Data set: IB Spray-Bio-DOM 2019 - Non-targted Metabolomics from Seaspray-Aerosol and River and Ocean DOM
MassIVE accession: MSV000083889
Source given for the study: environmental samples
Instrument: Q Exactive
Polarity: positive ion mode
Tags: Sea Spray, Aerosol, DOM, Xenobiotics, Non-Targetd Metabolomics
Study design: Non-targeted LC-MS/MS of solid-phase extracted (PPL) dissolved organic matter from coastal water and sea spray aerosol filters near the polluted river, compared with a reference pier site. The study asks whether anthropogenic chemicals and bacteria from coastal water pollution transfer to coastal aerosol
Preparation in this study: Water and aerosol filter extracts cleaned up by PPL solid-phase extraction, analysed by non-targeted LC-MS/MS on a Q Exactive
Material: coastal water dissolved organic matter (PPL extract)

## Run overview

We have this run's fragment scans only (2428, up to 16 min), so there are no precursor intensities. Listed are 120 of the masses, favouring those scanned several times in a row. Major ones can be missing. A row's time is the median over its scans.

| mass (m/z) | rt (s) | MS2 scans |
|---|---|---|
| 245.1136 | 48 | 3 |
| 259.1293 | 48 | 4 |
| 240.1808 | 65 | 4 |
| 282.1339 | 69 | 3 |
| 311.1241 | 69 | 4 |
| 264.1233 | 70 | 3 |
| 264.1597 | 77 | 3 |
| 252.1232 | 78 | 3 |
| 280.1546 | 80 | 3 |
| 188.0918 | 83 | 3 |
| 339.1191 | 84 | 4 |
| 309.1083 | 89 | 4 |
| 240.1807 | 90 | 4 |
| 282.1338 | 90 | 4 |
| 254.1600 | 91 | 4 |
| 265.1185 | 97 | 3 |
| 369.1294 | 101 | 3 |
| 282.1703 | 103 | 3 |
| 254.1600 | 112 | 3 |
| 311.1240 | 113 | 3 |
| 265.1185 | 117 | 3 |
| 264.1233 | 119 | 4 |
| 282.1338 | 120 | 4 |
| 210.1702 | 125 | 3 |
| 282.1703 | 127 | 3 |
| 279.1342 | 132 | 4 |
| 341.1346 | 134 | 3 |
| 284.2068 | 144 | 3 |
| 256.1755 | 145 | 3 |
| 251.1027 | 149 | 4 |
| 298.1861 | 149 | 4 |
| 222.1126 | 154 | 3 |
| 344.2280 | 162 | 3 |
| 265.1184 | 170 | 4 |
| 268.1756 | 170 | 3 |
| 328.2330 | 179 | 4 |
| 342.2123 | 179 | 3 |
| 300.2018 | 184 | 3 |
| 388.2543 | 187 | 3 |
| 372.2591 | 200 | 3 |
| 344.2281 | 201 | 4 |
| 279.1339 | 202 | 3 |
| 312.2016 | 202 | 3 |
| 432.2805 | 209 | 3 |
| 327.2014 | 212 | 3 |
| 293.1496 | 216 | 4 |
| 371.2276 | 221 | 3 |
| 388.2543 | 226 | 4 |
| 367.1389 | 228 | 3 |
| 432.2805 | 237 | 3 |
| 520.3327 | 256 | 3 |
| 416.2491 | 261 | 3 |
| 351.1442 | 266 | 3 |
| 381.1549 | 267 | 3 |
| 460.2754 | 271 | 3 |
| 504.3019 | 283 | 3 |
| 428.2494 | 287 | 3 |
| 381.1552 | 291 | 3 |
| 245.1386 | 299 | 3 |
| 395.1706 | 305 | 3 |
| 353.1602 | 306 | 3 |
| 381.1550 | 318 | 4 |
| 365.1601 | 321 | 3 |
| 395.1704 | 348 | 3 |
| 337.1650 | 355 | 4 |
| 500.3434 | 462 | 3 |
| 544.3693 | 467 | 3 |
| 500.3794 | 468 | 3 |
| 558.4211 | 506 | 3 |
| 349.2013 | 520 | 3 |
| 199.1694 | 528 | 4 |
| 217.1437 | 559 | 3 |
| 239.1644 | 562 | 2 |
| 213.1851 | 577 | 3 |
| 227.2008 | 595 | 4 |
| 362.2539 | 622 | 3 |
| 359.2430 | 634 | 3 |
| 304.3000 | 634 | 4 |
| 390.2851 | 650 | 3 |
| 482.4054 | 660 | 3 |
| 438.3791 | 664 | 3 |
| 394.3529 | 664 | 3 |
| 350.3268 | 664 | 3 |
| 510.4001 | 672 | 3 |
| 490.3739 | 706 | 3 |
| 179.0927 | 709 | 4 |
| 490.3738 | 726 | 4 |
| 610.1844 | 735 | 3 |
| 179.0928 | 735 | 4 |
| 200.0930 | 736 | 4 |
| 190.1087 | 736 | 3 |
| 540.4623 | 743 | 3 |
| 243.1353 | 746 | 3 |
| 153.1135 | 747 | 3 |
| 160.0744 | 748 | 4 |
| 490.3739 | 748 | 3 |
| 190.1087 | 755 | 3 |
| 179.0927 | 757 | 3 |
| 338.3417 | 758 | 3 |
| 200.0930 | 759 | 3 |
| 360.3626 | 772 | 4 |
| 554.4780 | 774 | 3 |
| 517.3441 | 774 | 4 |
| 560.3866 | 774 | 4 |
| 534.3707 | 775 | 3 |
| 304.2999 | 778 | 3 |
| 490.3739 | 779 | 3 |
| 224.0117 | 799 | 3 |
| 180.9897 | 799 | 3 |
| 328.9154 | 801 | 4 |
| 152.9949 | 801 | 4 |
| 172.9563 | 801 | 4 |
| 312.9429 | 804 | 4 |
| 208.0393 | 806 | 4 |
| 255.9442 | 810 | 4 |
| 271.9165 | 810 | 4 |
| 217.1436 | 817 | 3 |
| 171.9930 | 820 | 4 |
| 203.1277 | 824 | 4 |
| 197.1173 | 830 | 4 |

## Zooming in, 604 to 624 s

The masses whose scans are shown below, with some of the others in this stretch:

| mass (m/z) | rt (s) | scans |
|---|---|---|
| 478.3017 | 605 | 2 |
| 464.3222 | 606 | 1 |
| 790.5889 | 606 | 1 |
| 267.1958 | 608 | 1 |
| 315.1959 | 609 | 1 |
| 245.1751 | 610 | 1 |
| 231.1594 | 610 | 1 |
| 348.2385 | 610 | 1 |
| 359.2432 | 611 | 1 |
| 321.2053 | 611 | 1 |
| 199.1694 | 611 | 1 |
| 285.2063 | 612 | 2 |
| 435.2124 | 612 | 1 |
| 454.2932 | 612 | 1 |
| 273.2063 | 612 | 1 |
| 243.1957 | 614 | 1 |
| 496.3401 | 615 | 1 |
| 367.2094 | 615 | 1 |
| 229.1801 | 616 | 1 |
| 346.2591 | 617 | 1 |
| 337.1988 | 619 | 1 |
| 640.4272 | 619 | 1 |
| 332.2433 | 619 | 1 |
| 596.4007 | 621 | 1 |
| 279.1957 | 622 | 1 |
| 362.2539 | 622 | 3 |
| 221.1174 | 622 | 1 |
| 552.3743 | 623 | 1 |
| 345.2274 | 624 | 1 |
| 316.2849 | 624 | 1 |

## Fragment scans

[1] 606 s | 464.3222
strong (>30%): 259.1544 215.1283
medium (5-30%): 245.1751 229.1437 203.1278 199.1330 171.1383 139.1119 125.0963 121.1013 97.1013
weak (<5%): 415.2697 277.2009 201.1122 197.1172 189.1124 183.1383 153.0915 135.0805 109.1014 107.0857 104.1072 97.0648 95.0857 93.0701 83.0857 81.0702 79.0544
Likely formula C23H42O8 ([M+NH4]+, ion C23H46NO8+). Confidence 0.97.

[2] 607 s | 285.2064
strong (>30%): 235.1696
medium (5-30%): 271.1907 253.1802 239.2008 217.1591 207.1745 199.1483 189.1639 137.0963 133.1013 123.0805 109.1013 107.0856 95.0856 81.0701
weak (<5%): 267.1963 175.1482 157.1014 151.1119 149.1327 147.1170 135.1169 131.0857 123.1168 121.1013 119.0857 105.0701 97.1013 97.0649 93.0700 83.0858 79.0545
Assigned ions: 271.1907 C15H27O4+, 253.1802 C15H25O3+, 235.1696 C15H23O2+, 207.1745 C14H23O+, 189.1639 C14H21+, 95.0856 C7H11+. Likely formula C16H28O4 ([M+H]+, ion C16H29O4+). Confidence 0.88.

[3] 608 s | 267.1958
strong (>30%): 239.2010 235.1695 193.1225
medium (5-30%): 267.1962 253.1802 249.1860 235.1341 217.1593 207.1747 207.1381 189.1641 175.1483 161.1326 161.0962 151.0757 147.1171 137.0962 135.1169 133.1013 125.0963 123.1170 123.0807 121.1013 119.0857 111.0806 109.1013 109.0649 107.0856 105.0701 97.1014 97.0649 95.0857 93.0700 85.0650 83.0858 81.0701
Ion formula C16H27O3+; adduct and structure open. Confidence 1.00.

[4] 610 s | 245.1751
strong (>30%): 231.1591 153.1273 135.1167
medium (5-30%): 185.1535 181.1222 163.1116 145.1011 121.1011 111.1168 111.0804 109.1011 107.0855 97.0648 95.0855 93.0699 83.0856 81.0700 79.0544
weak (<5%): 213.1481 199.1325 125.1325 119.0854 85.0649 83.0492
Peaks explained: 231.1591 C12H23O4+, 153.1273 C10H17O+, 135.1167 C10H15+. Likely formula C13H24O4 ([M+H]+, ion C13H25O4+). Confidence 1.00.
Structure candidates for C13H24O4 [M+H]+, most likely first:
  Dimethyl undecanedioate, COC(=O)CCCCCCCCCC(=O)OC: 0.14
  12-methoxy-12-oxododecanoic acid, COC(=O)CCCCCCCCCCC(=O)O: 0.04
  other: 0.82

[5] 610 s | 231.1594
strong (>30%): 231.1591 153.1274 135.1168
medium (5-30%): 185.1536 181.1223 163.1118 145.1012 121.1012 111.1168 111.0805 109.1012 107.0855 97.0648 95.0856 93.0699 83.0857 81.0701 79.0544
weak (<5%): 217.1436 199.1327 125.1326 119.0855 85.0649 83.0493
Ion formula C12H23O4+; adduct and structure open. Confidence 1.00.

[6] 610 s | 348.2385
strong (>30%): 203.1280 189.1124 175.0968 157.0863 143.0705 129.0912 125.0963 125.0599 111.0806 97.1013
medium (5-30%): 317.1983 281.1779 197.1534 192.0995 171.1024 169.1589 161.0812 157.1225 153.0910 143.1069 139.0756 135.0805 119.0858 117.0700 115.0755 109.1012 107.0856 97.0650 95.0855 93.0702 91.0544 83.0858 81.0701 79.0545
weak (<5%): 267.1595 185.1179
Likely formula C17H30O6 ([M+NH4]+, ion C17H34NO6+). Confidence 0.73.

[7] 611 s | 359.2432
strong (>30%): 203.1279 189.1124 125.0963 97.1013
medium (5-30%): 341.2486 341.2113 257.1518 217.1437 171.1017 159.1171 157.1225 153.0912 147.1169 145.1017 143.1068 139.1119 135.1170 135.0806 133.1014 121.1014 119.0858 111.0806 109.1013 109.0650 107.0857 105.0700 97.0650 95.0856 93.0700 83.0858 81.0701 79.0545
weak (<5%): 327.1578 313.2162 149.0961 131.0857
Likely formula C19H34O6 ([M+H]+, ion C19H35O6+). Confidence 0.98. Likely class: Fatty Acyls.

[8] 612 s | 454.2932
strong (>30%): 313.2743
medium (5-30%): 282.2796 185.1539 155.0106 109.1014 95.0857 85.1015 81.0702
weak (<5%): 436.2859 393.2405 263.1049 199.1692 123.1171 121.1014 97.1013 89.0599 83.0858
Fragments: 313.2743 C19H37O3+, 282.2796 C18H36NO+, 185.1539 C11H21O2+. Lipid: LPE 16:0 (C21H44NO7P, [M+H]+).

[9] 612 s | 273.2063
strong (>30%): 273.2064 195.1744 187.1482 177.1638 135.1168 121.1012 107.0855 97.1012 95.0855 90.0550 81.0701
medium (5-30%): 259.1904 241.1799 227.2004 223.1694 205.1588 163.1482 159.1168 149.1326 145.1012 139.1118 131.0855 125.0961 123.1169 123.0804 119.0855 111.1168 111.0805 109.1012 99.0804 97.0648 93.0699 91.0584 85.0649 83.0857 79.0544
Fragment formulas: 195.1744 C13H23O+, 177.1638 C13H21+, 121.1012 C9H13+, 95.0855 C7H11+. Likely formula C15H28O4 ([M+H]+, ion C15H29O4+). Confidence 0.98.
Structure candidates for C15H28O4 [M+H]+, most likely first:
  14-methoxy-14-oxotetradecanoic acid, COC(=O)CCCCCCCCCCCCC(=O)O: 0.13
  Pentadecanedioic acid, O=C(O)CCCCCCCCCCCCCC(=O)O: 0.03
  other: 0.84

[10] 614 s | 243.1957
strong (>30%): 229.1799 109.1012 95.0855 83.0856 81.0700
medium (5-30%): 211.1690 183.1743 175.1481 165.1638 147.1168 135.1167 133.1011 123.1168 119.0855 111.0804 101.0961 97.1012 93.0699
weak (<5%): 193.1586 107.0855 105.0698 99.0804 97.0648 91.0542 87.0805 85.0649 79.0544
Likely formula C14H26O3 ([M+H]+, ion C14H27O3+). Confidence 0.98.
Structure candidates for C14H26O3 [M+H]+, most likely first:
  methyl 11-oxotridecanoate, CCC(=O)CCCCCCCCCC(=O)OC: 0.14
  other: 0.86

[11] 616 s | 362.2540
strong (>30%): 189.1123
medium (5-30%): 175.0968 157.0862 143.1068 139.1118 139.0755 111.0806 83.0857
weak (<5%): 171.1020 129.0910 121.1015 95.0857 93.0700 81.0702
Likely formula C18H32O6 ([M+NH4]+, ion C18H36NO6+). Confidence 0.92.

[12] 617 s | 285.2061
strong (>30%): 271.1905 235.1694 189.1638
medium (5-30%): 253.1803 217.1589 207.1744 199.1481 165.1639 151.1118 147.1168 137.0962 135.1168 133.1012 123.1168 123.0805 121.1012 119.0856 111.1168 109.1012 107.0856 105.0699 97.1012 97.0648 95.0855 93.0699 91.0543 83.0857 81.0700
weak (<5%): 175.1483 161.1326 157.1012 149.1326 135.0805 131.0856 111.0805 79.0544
Assigned ions: 271.1905 C15H27O4+, 235.1694 C15H23O2+. Likely formula C16H28O4 ([M+H]+, ion C16H29O4+). Confidence 0.90.

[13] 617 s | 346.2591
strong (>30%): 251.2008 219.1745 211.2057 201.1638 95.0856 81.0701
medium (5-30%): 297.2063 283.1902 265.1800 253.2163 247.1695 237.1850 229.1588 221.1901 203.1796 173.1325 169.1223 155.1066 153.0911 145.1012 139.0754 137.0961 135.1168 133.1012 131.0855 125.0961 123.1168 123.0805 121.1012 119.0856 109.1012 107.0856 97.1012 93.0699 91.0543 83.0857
Ion formula C18H36NO5+; adduct and structure open. Confidence 1.00.

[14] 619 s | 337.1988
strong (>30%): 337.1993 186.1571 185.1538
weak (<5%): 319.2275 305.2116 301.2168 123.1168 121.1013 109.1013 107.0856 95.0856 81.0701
Ion formula C17H30NaO5+; adduct and structure open. This ion alone may not settle the call.

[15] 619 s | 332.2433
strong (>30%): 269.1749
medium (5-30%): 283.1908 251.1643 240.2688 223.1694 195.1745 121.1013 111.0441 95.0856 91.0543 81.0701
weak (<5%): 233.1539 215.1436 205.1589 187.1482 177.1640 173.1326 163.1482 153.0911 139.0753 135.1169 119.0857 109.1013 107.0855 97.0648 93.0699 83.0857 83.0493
Ion formula C17H34NO5+; adduct and structure open. Confidence 1.00.

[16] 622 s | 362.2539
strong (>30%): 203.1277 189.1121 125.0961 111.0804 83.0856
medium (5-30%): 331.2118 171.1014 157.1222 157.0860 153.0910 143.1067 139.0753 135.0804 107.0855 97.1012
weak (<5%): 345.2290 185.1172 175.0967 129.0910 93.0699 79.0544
Likely formula C18H32O6 ([M+NH4]+, ion C18H36NO6+). Confidence 0.75. Likely class: Fatty Acyls.

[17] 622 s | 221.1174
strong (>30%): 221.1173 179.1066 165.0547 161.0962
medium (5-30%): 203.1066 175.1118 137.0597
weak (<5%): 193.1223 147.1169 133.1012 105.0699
Fragments: 203.1066 C13H15O2+, 179.1066 C11H15O2+, 175.1118 C12H15O+, 165.0547 C9H9O3+, 161.0962 C11H13O+, 137.0597 C8H9O2+. Ion formula C13H17O3+; adduct and structure open. Confidence 1.00.

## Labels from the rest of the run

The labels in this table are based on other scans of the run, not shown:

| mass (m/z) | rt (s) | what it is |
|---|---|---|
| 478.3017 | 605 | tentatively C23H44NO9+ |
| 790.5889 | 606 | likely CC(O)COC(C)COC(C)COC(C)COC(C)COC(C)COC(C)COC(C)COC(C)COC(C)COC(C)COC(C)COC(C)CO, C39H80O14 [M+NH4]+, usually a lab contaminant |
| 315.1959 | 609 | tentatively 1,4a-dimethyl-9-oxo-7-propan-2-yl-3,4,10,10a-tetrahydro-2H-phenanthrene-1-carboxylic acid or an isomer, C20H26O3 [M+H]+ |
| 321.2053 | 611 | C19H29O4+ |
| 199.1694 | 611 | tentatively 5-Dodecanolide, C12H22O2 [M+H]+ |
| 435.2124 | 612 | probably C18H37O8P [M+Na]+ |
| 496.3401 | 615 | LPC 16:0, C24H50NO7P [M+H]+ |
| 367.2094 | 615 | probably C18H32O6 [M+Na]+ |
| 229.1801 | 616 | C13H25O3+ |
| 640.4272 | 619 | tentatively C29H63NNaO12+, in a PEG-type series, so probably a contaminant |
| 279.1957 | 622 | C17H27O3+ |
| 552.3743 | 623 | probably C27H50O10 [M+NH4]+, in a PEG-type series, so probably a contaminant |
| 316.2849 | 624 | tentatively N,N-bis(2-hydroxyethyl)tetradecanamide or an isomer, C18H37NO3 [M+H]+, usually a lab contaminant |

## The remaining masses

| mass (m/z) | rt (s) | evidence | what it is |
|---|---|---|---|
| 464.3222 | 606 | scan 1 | probably C23H42O8 [M+NH4]+, in a PEG-type series, so probably a contaminant |
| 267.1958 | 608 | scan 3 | C16H27O3+ |
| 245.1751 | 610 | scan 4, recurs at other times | probably C13H24O4 [M+H]+ (perhaps background, or a peak's tail) |
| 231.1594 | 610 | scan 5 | C12H23O4+ |
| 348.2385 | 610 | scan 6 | probably C17H30O6 [M+NH4]+ |
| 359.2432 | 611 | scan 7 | probably C19H34O6 [M+H]+ |
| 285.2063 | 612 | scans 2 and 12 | probably C16H28O4 [M+H]+ |
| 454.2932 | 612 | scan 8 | LPE 16:0, C21H44NO7P [M+H]+ |
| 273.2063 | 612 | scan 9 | probably C15H28O4 [M+H]+ |
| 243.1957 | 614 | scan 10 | probably C14H26O3 [M+H]+ |
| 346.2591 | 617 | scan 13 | C18H36NO5+ |
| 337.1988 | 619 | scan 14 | probably C17H30NaO5+ |
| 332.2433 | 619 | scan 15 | C17H34NO5+ |
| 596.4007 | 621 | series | likely an ethoxylated polymer, in a series 44.026 Da apart in neutral mass |
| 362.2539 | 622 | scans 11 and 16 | probably C18H32O6 [M+NH4]+ |
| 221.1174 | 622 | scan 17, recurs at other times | C13H17O3+ (perhaps background, or a peak's tail) |
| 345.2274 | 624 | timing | probably [M+H]+ of the molecule that gives 362.2539 (C18H32O6) |

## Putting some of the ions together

- At 622 s, 2 masses probably come from one molecule, C18H32O6: 362.2539 [M+NH4]+ and 345.2274 [M+H]+.